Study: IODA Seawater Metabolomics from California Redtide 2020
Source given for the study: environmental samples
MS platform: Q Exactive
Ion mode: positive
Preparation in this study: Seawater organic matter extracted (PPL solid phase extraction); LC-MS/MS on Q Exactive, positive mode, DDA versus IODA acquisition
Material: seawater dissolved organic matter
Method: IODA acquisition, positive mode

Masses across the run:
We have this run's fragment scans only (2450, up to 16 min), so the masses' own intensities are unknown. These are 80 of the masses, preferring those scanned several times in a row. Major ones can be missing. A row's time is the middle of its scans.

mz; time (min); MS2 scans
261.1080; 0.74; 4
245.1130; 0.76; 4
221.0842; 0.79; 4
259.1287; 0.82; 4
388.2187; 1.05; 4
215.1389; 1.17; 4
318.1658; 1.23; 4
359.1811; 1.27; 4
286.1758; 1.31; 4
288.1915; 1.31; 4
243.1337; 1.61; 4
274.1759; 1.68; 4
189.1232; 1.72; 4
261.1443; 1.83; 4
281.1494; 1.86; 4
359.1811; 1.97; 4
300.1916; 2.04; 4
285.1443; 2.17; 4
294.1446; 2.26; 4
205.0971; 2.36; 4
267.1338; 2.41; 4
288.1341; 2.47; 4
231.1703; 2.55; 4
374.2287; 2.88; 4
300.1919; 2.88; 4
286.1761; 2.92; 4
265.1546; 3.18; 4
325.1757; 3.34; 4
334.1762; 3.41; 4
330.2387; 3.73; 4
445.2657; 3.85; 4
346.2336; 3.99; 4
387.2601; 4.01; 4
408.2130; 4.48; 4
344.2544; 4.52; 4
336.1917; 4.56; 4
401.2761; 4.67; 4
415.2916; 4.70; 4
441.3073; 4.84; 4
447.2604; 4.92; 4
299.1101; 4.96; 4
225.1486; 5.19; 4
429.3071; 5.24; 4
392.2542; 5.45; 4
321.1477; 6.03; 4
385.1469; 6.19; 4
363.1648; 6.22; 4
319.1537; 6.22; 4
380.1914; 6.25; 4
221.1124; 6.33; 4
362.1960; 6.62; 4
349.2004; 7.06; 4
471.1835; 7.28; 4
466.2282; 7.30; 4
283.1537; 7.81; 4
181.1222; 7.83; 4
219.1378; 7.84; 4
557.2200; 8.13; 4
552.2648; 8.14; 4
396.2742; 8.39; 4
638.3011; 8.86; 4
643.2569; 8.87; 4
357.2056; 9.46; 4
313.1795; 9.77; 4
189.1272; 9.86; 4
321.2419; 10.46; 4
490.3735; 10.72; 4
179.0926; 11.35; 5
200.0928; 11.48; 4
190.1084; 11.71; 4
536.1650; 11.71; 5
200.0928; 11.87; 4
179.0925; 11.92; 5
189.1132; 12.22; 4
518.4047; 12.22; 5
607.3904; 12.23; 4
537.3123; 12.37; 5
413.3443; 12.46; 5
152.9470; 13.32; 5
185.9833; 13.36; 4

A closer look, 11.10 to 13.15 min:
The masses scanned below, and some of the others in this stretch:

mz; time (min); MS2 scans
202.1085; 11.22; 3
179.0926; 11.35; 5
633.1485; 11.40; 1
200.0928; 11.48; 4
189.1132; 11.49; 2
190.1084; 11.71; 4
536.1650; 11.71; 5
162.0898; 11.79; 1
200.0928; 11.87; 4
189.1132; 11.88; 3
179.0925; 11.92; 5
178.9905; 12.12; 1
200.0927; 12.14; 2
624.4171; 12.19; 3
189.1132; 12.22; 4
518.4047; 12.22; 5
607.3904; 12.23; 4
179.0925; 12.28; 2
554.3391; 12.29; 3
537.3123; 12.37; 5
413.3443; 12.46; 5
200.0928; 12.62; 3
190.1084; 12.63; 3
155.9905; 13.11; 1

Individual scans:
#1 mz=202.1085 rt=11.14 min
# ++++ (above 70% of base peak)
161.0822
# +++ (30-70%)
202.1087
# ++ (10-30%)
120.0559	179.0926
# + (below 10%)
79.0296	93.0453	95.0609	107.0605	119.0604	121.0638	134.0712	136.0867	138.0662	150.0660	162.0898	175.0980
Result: Ion formula C10H12N5+; adduct and structure open.
Peaks:
- 79.0296 = C4H3N2+
- 93.0453 = C5H5N2+
- 120.0559 = C6H6N3+
- 134.0712 = C7H8N3+
- 161.0822 = C8H9N4+
- 175.0980 = C9H11N4+
- 202.1087 = C10H12N5+ precursor

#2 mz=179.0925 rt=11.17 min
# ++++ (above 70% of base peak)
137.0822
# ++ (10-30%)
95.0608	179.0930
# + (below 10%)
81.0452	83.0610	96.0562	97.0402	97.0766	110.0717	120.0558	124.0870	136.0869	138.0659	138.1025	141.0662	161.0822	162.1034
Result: Ion formula C8H11N4O+; adduct and structure open.
Peaks:
- 95.0608 = C5H7N2+
- 110.0717 = C5H8N3+
- 120.0558 = C6H6N3+
- 137.0822 = C6H9N4+
- 161.0822 = C8H9N4+
- 179.0930 = C8H11N4O+ precursor

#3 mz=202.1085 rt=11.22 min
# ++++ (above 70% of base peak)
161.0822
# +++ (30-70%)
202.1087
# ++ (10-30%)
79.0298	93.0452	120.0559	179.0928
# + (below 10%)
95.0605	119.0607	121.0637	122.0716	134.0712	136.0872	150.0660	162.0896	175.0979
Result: Ion formula C10H12N5+; adduct and structure open.
Peaks:
- 79.0298 = C4H3N2+
- 93.0452 = C5H5N2+
- 120.0559 = C6H6N3+
- 134.0712 = C7H8N3+
- 161.0822 = C8H9N4+
- 175.0979 = C9H11N4+
- 202.1087 = C10H12N5+ precursor

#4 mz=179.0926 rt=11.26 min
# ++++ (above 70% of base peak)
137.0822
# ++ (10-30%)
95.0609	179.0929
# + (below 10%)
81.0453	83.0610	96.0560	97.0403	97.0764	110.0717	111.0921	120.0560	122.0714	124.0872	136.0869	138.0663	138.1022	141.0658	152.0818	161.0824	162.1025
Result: Ion formula C8H11N4O+; adduct and structure open.
Peaks:
- 95.0609 = C5H7N2+
- 96.0560 = C4H6N3+
- 97.0764 = C5H9N2+
- 110.0717 = C5H8N3+
- 120.0560 = C6H6N3+
- 136.0869 = C7H10N3+
- 137.0822 = C6H9N4+
- 138.0663 = C6H8N3O+
- 161.0824 = C8H9N4+
- 179.0929 = C8H11N4O+ precursor

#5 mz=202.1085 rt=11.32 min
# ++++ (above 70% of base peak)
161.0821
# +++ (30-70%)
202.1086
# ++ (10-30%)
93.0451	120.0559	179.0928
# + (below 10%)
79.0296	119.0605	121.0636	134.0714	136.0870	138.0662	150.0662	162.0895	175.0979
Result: Ion formula C10H12N5+; adduct and structure open.
Peaks:
- 79.0296 = C4H3N2+
- 93.0451 = C5H5N2+
- 120.0559 = C6H6N3+
- 134.0714 = C7H8N3+
- 161.0821 = C8H9N4+
- 175.0979 = C9H11N4+
- 202.1086 = C10H12N5+ precursor

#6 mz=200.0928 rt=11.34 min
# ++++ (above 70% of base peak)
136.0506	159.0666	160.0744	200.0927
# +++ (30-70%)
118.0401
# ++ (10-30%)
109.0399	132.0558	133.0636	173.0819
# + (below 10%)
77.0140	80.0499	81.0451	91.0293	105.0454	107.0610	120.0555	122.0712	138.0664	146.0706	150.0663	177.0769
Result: Ion formula C10H10N5+; adduct and structure open.
Peaks:
- 81.0451 = C4H5N2+
- 105.0454 = C6H5N2+
- 118.0401 = C6H4N3+
- 120.0555 = C6H6N3+
- 122.0712 = C6H8N3+
- 132.0558 = C7H6N3+
- 133.0636 = C7H7N3+•
- 159.0666 = C8H7N4+
- 160.0744 = C8H8N4+•
- 173.0819 = C9H9N4+
- 200.0927 = C10H10N5+ precursor

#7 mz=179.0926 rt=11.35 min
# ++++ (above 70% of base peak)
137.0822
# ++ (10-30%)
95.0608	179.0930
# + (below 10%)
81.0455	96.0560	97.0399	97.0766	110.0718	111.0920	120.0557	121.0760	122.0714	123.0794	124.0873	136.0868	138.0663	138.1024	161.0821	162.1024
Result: Ion formula C8H11N4O+; adduct and structure open.
Peaks:
- 81.0455 = C4H5N2+
- 95.0608 = C5H7N2+
- 96.0560 = C4H6N3+
- 110.0718 = C5H8N3+
- 120.0557 = C6H6N3+
- 136.0868 = C7H10N3+
- 137.0822 = C6H9N4+
- 138.0663 = C6H8N3O+
- 161.0821 = C8H9N4+
- 179.0930 = C8H11N4O+ precursor

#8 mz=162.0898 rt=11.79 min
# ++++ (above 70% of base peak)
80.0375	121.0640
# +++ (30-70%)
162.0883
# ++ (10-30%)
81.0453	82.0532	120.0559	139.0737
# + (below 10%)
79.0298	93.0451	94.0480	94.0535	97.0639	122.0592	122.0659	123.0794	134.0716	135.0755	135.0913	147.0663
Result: Small ions: 120.0559 C6H6N3+, 93.0451 C5H5N2+. No formula scored well. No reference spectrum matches.

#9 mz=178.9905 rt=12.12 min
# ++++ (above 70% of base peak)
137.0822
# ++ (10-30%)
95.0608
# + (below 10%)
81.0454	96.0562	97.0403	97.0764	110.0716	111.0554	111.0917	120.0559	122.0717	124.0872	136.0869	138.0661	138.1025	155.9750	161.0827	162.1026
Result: No formula scored well. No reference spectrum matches.

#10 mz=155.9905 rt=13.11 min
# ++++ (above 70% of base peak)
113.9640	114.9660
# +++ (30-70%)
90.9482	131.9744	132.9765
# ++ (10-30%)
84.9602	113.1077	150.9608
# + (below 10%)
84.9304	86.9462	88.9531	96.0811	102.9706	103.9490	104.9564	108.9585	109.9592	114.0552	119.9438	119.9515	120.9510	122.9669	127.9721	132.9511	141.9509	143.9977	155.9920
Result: Reads as inorganic or metal-containing ion.

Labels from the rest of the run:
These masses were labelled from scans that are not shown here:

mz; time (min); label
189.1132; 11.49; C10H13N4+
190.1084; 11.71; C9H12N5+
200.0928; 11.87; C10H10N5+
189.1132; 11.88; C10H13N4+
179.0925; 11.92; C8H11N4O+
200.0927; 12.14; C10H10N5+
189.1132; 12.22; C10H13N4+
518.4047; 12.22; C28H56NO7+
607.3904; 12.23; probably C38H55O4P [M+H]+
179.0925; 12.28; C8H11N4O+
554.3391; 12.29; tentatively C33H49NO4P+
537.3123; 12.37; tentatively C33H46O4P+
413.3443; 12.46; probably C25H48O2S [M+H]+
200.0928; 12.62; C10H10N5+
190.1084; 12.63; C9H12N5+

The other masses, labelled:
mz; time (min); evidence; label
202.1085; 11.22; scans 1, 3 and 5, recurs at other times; C10H12N5+ (perhaps background, or a peak's tail)
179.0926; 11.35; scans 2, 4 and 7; C8H11N4O+
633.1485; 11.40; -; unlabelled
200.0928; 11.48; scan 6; C10H10N5+
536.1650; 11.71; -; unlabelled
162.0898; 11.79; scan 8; unlabelled
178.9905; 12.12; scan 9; unlabelled
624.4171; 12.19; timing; probably [M+NH4]+ of the molecule that gives 607.3904 (C38H55O4P)
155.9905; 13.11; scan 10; probably an inorganic or metal-containing ion

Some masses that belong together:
- At 12.23 min, 2 masses probably come from one molecule, C38H55O4P: 607.3904 [M+H]+ and 624.4171 [M+NH4]+.